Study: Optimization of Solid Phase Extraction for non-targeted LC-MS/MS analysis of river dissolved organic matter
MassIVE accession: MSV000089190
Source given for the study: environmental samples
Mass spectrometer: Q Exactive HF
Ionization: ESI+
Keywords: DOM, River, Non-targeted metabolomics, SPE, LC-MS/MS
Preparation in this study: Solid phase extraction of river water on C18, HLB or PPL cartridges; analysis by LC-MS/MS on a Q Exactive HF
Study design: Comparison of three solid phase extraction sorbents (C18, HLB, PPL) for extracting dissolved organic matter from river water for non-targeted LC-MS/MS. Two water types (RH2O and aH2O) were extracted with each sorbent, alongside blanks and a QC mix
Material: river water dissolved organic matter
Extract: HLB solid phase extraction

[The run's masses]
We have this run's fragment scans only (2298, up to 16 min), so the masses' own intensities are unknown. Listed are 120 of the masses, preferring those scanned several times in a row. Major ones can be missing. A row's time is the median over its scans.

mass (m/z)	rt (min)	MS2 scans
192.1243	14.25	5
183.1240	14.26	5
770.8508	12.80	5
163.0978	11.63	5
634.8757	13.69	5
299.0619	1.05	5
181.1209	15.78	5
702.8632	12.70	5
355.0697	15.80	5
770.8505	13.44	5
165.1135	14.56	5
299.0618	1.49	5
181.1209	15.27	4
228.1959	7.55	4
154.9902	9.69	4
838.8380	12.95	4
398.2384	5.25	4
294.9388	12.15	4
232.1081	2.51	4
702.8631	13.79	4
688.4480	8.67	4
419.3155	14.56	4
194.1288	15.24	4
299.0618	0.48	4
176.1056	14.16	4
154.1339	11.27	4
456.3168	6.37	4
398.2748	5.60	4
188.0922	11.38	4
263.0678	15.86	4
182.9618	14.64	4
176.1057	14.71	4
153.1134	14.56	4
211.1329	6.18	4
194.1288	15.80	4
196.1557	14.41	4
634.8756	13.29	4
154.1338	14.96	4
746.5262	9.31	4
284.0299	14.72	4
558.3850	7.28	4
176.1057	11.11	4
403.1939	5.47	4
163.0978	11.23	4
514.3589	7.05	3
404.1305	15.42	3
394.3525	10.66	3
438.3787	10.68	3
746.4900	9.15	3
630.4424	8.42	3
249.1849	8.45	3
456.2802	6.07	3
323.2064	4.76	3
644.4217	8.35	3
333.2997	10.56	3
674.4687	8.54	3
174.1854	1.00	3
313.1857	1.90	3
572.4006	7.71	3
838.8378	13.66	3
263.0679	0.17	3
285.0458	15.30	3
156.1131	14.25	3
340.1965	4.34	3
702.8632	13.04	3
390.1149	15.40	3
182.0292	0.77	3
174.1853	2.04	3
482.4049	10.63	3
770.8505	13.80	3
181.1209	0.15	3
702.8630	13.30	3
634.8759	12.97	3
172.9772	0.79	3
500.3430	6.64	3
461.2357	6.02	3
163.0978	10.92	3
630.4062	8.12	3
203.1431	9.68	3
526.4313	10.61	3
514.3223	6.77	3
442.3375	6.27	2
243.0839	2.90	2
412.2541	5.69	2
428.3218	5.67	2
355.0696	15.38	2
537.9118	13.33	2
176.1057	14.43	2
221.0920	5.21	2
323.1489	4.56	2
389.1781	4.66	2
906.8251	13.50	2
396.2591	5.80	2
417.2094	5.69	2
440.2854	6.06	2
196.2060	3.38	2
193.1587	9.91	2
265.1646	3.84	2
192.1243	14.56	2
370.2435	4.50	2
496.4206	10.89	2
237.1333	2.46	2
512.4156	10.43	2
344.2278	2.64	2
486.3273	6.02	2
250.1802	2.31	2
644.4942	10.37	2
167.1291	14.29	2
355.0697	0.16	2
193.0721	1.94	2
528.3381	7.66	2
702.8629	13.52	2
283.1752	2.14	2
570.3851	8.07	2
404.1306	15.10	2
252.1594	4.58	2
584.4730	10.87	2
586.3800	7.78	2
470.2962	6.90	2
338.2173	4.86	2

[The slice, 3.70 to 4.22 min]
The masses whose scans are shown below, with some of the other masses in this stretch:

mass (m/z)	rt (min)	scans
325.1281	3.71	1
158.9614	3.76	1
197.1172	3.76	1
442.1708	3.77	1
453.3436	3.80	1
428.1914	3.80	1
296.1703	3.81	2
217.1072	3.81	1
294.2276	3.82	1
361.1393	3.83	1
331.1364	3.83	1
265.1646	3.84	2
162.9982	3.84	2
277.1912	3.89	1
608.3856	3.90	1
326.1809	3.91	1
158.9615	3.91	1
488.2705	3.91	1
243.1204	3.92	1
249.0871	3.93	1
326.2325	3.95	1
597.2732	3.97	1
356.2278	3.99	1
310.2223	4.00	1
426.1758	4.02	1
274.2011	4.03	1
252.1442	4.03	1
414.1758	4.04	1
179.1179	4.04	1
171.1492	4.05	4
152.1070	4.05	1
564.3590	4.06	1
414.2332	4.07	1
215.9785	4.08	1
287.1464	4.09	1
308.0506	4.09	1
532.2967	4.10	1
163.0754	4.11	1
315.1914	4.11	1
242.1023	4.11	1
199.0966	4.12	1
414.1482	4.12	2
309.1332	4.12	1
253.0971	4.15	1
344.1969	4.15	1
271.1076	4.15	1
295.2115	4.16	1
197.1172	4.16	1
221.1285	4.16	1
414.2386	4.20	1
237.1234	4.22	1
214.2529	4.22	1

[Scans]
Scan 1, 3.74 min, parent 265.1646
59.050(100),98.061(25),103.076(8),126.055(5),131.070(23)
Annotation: Ion C12H25O6+, likely [M+H]+ of C12H24O6; structure open. Estimated probability 0.91.
Peaks: m/z 59.050 C3H7O+ | m/z 103.076 C5H11O2+ | m/z 131.070 C6H11O3+

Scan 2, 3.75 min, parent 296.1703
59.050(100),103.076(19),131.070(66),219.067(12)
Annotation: Ion C12H26NO7+, likely [M+NH4]+ of C12H22O7; structure open. Estimated probability 0.91. Likely class: Carboxylic acids and derivatives.
Peaks: m/z 59.050 C3H7O+ | m/z 103.076 C5H11O2+ | m/z 131.070 C6H11O3+

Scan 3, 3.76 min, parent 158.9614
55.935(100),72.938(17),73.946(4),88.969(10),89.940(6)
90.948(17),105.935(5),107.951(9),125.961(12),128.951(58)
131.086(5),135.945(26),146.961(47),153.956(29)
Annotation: Reads as salt cluster ion. Estimated probability 0.80.

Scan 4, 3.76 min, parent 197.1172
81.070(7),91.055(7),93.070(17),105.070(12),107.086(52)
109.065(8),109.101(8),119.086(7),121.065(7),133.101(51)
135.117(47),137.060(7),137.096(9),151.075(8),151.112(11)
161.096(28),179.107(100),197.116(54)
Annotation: C11H16O3, seen as [M+H]+. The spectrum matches Loliolide, CC1(C)CC(O)CC2(C)OC(=O)C=C12 (MSI level 2).
Peaks: m/z 81.070 C6H9+ | m/z 91.055 C7H7+ | m/z 93.070 C7H9+ | m/z 105.070 C8H9+ (C3H8O3 lost) | m/z 107.086 C8H11+ (C3H6O3 lost) | m/z 109.065 C7H9O+ (C4H8O2 lost) | m/z 109.101 C8H13+ (C3H4O3 lost) | m/z 119.086 C9H11+ (C2H6O3 lost) | m/z 121.065 C8H9O+ (C3H8O2 lost) | m/z 133.101 C10H13+ (CH2O2 + H2O lost) | m/z 135.117 C10H15+ (CH2O3 lost) | m/z 137.060 C8H9O2+ (C3H8O lost) | m/z 137.096 C9H13O+ (C2H4O2 lost) | m/z 151.075 C9H11O2+ (C2H6O lost) | m/z 151.112 C10H15O+ (CH2O2 lost) | m/z 161.096 C11H13O+ (2 H2O lost) | m/z 179.107 C11H15O2+ (H2O lost) | m/z 197.116 C11H17O3+ (precursor)

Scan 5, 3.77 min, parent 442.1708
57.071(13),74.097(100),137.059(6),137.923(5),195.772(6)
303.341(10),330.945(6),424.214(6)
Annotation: Candidate ion formulas, none certain: C20H28NO10+ 0.19. By mass alone: 74.097 C4H12N+.

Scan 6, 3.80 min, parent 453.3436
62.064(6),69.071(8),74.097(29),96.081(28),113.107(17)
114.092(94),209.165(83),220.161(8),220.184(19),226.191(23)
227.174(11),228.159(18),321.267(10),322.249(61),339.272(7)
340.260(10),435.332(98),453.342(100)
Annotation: Ion formula C24H45N4O4+; adduct and structure open. Estimated probability 0.99. Likely class: Lactams.
Peaks: m/z 69.071 C5H9+ | m/z 74.097 C4H12N+ | m/z 96.081 C6H10N+ | m/z 113.107 C6H13N2+ | m/z 114.092 C6H12NO+ | m/z 209.165 C12H21N2O+ | m/z 226.191 C12H24N3O+ | m/z 228.159 C12H22NO3+ | m/z 322.249 C18H32N3O2+ | m/z 340.260 C18H34N3O3+ | m/z 453.342 C24H45N4O4+ (precursor)

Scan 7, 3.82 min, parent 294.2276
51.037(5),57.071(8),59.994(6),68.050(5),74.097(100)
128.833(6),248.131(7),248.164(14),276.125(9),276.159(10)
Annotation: Tentative composition C14H32NO5+. Estimated probability 0.85.
Peaks: m/z 57.071 C4H9+ | m/z 68.050 C4H6N+ | m/z 74.097 C4H12N+

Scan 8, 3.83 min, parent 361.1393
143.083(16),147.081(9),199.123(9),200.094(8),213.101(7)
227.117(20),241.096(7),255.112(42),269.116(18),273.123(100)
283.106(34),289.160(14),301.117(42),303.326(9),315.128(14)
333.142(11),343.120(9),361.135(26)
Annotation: Tentative composition C18H21N2O6+. A better scan would help confirm this. Estimated probability 0.79.
Peaks: m/z 147.081 C10H11O+ | m/z 199.123 C13H15N2+ | m/z 227.117 C11H17NO4+• | m/z 255.112 C15H15N2O2+ | m/z 273.123 C15H17N2O3+ (C3H4O3 lost) | m/z 283.106 C13H17NO6+•

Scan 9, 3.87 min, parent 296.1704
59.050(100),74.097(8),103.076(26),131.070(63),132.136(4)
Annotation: Ion C12H26NO7+, likely [M+NH4]+ of C12H22O7; structure open. Estimated probability 0.92.
Peaks: m/z 59.050 C3H7O+ | m/z 103.076 C5H11O2+ | m/z 131.070 C6H11O3+

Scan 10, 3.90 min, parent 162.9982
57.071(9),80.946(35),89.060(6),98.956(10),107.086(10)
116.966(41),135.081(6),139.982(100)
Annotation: Reads as inorganic or metal-containing ion. Estimated probability 0.80.

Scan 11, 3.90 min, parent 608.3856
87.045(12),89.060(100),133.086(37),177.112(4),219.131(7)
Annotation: [M+NH4]+ of C26H54O14: HO-PEG13-OH, OCCOCCOCCOCCOCCOCCOCCOCCOCCOCCOCCOCCOCCO. Estimated probability 0.95.
Chance of each structure for C26H54O14 [M+NH4]+: HO-PEG13-OH, OCCOCCOCCOCCOCCOCCOCCOCCOCCOCCOCCOCCOCCO (0.95) | something else (0.05)
Peaks: m/z 87.045 C4H7O2+ | m/z 89.060 C4H9O2+ (piece *CCOCCO) | m/z 133.086 C6H13O3+ (piece *CCOCCOCCO) | m/z 177.112 C8H17O4+ (piece *CCOCCOCCOCCO)

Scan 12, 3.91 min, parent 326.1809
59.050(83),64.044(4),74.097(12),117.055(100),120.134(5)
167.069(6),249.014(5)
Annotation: Ion C13H28NO8+, likely [M+NH4]+ of C13H24O8; structure open. Estimated probability 0.92.
Peaks: m/z 59.050 C3H7O+ | m/z 117.055 C5H9O3+

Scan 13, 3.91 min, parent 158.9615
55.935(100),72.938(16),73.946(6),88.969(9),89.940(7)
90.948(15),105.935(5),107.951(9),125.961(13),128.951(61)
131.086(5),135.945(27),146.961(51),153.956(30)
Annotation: Reads as salt cluster ion. Estimated probability 0.80.

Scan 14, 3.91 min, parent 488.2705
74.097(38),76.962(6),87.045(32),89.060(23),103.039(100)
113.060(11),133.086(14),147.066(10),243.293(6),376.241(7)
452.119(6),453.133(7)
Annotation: Ion formula C20H42NO12+; adduct and structure open. Estimated probability 0.97.
Peaks: m/z 87.045 C4H7O2+ | m/z 89.060 C4H9O2+ | m/z 103.039 C4H7O3+ | m/z 113.060 C6H9O2+ | m/z 133.086 C6H13O3+ | m/z 147.066 C6H11O4+

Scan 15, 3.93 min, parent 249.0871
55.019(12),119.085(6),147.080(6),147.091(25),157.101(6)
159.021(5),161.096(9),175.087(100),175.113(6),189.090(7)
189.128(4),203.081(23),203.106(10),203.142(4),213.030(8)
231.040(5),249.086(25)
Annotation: Ion C12H13N2O4+, likely [M+H]+ of C12H12N2O4; structure open. Estimated probability 0.95.
Peaks: m/z 55.019 C3H3O+ | m/z 119.085 C9H11+ | m/z 147.080 C10H11O+ | m/z 147.091 C9H11N2+ | m/z 161.096 C11H13O+ (CN2O3 lost) | m/z 175.087 C10H11N2O+ (C2H2O3 lost) | m/z 249.086 C12H13N2O4+ (precursor)

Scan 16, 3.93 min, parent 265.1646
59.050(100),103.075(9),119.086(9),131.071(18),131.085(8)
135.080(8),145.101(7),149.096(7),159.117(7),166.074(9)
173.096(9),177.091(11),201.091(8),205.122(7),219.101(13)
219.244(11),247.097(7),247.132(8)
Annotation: Ion C12H25O6+, likely [M+H]+ of C12H24O6; structure open. Estimated probability 0.96.
Peaks: m/z 59.050 C3H7O+ | m/z 103.075 C5H11O2+ | m/z 119.086 C9H11+ | m/z 131.071 C6H11O3+ | m/z 131.085 C10H11+ | m/z 135.080 C9H11O+ | m/z 145.101 C11H13+ | m/z 149.096 C10H13O+ | m/z 177.091 C11H13O2+

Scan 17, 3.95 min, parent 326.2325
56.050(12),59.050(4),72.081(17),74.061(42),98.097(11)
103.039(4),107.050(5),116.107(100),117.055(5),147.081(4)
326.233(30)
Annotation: Level 2: Bisoprolol | C18H31NO4 | [M+H]+ | CC(C)NCC(O)COc1ccc(COCCOC(C)C)cc1.
Peaks: m/z 56.050 C3H6N+ | m/z 72.081 C4H10N+ (piece *CNC(C)C) | m/z 74.061 C3H8NO+ | m/z 98.097 C6H12N+ | m/z 107.050 C7H7O+ hydroxybenzyl | m/z 116.107 C6H14NO+ (piece *CC(O)CNC(C)C) | m/z 147.081 C10H11O+ | m/z 326.233 C18H32NO4+ (precursor)

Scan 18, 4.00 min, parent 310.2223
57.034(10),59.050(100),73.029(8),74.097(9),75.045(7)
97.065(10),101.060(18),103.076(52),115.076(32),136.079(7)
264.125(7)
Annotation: Ion C14H32NO6+, likely [M+NH4]+ of C14H28O6; structure open. Estimated probability 0.94.
Peaks: m/z 57.034 C3H5O+ | m/z 59.050 C3H7O+ | m/z 73.029 C3H5O2+ | m/z 75.045 C3H7O2+ | m/z 97.065 C6H9O+ | m/z 101.060 C5H9O2+ | m/z 103.076 C5H11O2+ | m/z 115.076 C6H11O2+

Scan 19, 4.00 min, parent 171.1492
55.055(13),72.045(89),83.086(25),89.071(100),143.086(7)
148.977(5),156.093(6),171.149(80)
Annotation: Ion C9H19N2O+, likely [M+H]+ of C9H18N2O; structure open. Estimated probability 0.90.
Chance of each structure for C9H18N2O [M+H]+: 3-Cyclohexyl-1,1-dimethylurea, CN(C)C(=O)NC1CCCCC1 (0.24) | something else (0.76)
Peaks: m/z 55.055 C4H7+ | m/z 72.045 C3H6NO+ (C6H13N lost) | m/z 83.086 C6H11+ (C3H8N2O lost) | m/z 89.071 C3H9N2O+ (C6H10 lost) | m/z 171.149 C9H19N2O+ (precursor)

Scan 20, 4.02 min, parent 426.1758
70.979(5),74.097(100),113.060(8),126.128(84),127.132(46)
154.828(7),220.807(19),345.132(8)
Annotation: By mass alone: 126.128 C8H16N+, 113.060 C6H9O2+.

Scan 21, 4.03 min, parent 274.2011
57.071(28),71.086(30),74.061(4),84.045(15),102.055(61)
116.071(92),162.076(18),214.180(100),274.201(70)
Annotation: Ion C14H28NO4+, likely [M+H]+ of C14H27NO4; structure open. Estimated probability 0.97.
Chance of each structure for C14H27NO4 [M+H]+: 3-[2-carboxyethyl(octyl)amino]propanoic acid, CCCCCCCCN(CCC(=O)O)CCC(=O)O (0.36) | 3-[2-carboxyethyl(2-ethylhexyl)amino]propanoic acid, CCCCC(CC)CN(CCC(=O)O)CCC(=O)O (0.18) | something else (0.46)
Peaks: m/z 57.071 C4H9+ | m/z 71.086 C5H11+ | m/z 74.061 C3H8NO+ | m/z 84.045 C4H6NO+ | m/z 102.055 C4H8NO2+ | m/z 116.071 C5H10NO2+ | m/z 162.076 C6H12NO4+ | m/z 214.180 C12H24NO2+ (C2H4O2 lost) | m/z 274.201 C14H28NO4+ (precursor)

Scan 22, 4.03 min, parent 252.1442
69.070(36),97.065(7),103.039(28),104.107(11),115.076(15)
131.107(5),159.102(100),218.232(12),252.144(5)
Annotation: Ion C10H22NO6+, likely [M+NH4]+ of C10H18O6; structure open. Estimated probability 0.93.
Peaks: m/z 69.070 C5H9+ | m/z 97.065 C6H9O+ | m/z 103.039 C4H7O3+ | m/z 115.076 C6H11O2+ | m/z 131.107 C7H15O2+ | m/z 159.102 C8H15O3+ (C2H7NO3 lost) | m/z 252.144 C10H22NO6+ (precursor)

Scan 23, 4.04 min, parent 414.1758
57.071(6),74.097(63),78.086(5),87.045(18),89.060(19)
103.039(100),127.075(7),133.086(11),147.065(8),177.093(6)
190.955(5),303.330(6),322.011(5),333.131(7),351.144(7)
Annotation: Ion formula C19H28NO9+; adduct and structure open. A better scan would help confirm this. Estimated probability 0.90.
Peaks: m/z 57.071 C4H9+ | m/z 87.045 C4H7O2+ | m/z 89.060 C4H9O2+ | m/z 103.039 C4H7O3+ | m/z 127.075 C7H11O2+ | m/z 133.086 C6H13O3+ | m/z 147.065 C6H11O4+ | m/z 351.144 C18H23O7+ (CH5NO2 lost)

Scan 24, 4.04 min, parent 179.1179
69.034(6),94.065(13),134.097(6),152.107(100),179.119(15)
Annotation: Ion formula C10H15N2O+; adduct and structure open. Estimated probability 1.00.
Peaks: m/z 69.034 C4H5O+ | m/z 94.065 C6H8N+ (C4H7NO lost) | m/z 134.097 C9H12N+ (CH3NO lost) | m/z 152.107 C9H14NO+ (HCN lost) | m/z 179.119 C10H15N2O+ (precursor)

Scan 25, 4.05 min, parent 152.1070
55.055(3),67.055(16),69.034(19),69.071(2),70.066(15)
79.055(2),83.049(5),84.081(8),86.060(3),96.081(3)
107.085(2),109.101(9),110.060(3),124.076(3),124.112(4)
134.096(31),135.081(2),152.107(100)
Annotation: Ion formula C9H14NO+; adduct and structure open. Estimated probability 0.99.
Peaks: m/z 55.055 C4H7+ (C5H7NO lost) | m/z 67.055 C5H7+ (C4H7NO lost) | m/z 69.034 C4H5O+ (C5H9N lost) | m/z 69.071 C5H9+ (C4H5NO lost) | m/z 70.066 C4H8N+ (C5H6O lost) | m/z 79.055 C6H7+ (C3H7NO lost) | m/z 83.049 C5H7O+ (C4H7N lost) | m/z 84.081 C5H10N+ (C4H4O lost) | m/z 86.060 C4H8NO+ (C5H6 lost) | m/z 96.081 C6H10N+ (C3H4O lost) | m/z 107.085 C8H11+ (CH3NO lost) | m/z 109.101 C8H13+ (HNCO lost) | m/z 110.060 C6H8NO+ (C3H6 lost) | m/z 124.076 C7H10NO+ (C2H4 lost) | m/z 124.112 C8H14N+ (CO lost) | m/z 134.096 C9H12N+ (H2O lost) | m/z 135.081 C9H11O+ (NH3 lost) | m/z 152.107 C9H14NO+ (precursor)

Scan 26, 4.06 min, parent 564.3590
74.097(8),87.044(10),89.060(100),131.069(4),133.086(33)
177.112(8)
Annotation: [M+NH4]+ of C24H50O13: dodecaethylene glycol, OCCOCCOCCOCCOCCOCCOCCOCCOCCOCCOCCOCCO. Estimated probability 0.97.
Chance of each structure for C24H50O13 [M+NH4]+: dodecaethylene glycol, OCCOCCOCCOCCOCCOCCOCCOCCOCCOCCOCCOCCO (0.97) | something else (0.03)
Peaks: m/z 87.044 C4H7O2+ | m/z 89.060 C4H9O2+ (piece *CCOCCO) | m/z 133.086 C6H13O3+ (piece *CCOCCOCCO) | m/z 177.112 C8H17O4+ (piece *CCOCCOCCOCCO)

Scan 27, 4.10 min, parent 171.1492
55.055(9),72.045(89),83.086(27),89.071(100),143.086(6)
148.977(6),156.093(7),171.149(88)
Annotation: Ion C9H19N2O+, likely [M+H]+ of C9H18N2O; structure open. Estimated probability 0.90.
Chance of each structure for C9H18N2O [M+H]+: 3-Cyclohexyl-1,1-dimethylurea, CN(C)C(=O)NC1CCCCC1 (0.24) | something else (0.76)
Peaks: m/z 55.055 C4H7+ | m/z 72.045 C3H6NO+ (C6H13N lost) | m/z 83.086 C6H11+ (C3H8N2O lost) | m/z 89.071 C3H9N2O+ (C6H10 lost) | m/z 171.149 C9H19N2O+ (precursor)

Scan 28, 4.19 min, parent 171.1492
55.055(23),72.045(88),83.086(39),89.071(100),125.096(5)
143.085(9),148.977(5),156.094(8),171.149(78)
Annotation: Ion C9H19N2O+, likely [M+H]+ of C9H18N2O; structure open. Estimated probability 0.89.
Chance of each structure for C9H18N2O [M+H]+: 3-Cyclohexyl-1,1-dimethylurea, CN(C)C(=O)NC1CCCCC1 (0.23) | something else (0.77)
Peaks: m/z 55.055 C4H7+ | m/z 72.045 C3H6NO+ (C6H13N lost) | m/z 83.086 C6H11+ (C3H8N2O lost) | m/z 89.071 C3H9N2O+ (C6H10 lost) | m/z 125.096 C8H13O+ (CH6N2 lost) | m/z 171.149 C9H19N2O+ (precursor)

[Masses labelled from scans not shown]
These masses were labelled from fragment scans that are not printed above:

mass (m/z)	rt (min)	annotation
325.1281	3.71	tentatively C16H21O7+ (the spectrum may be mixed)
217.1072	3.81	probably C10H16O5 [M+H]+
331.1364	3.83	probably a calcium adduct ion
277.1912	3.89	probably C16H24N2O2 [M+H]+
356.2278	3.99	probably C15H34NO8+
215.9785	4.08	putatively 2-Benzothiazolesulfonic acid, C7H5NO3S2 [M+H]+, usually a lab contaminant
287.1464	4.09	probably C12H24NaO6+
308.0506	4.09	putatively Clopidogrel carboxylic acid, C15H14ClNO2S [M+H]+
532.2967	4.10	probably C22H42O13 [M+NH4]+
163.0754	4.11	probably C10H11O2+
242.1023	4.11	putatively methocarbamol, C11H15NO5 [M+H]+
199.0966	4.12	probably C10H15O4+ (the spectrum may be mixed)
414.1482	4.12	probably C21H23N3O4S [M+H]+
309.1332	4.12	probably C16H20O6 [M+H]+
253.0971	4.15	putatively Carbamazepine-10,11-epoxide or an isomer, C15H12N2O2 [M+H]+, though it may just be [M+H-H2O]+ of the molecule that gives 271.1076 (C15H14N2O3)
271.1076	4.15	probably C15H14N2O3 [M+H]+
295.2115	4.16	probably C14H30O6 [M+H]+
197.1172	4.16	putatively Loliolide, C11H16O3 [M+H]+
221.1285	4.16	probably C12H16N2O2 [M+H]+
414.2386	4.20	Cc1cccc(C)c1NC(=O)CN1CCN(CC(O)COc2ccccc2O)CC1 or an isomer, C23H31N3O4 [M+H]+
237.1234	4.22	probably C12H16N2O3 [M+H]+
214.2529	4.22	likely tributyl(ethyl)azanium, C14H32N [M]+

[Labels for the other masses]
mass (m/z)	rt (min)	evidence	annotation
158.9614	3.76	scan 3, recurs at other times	probably a salt cluster ion (perhaps background, or a peak's tail)
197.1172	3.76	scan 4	putatively Loliolide, C11H16O3 [M+H]+
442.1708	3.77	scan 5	unknown
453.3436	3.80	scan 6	C24H45N4O4+
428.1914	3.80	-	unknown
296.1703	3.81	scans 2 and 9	probably C12H22O7 [M+NH4]+, in a PEG-type series, so probably a contaminant
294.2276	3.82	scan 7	tentatively C14H32NO5+
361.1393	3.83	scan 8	tentatively C18H21N2O6+
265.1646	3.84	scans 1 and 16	probably C12H24O6 [M+H]+
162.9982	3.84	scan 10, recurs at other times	probably an inorganic or metal-containing ion (perhaps background, or a peak's tail)
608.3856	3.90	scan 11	HO-PEG13-OH, C26H54O14 [M+NH4]+, usually a lab contaminant
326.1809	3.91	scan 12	probably C13H24O8 [M+NH4]+
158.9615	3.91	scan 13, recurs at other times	probably a salt cluster ion (perhaps background, or a peak's tail)
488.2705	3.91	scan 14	C20H42NO12+
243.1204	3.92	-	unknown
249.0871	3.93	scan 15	probably C12H12N2O4 [M+H]+
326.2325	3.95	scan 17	putatively Bisoprolol, C18H31NO4 [M+H]+
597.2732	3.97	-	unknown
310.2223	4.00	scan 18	probably C14H28O6 [M+NH4]+
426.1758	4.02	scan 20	unknown
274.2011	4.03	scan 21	probably C14H27NO4 [M+H]+
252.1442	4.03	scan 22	probably C10H18O6 [M+NH4]+, in a PEG-type series, so probably a contaminant
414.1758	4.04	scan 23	probably C19H28NO9+
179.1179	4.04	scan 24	C10H15N2O+
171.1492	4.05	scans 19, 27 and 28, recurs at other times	probably C9H18N2O [M+H]+ (perhaps background, or a peak's tail)
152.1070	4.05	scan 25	C9H14NO+
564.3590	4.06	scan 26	dodecaethylene glycol, C24H50O13 [M+NH4]+, usually a lab contaminant
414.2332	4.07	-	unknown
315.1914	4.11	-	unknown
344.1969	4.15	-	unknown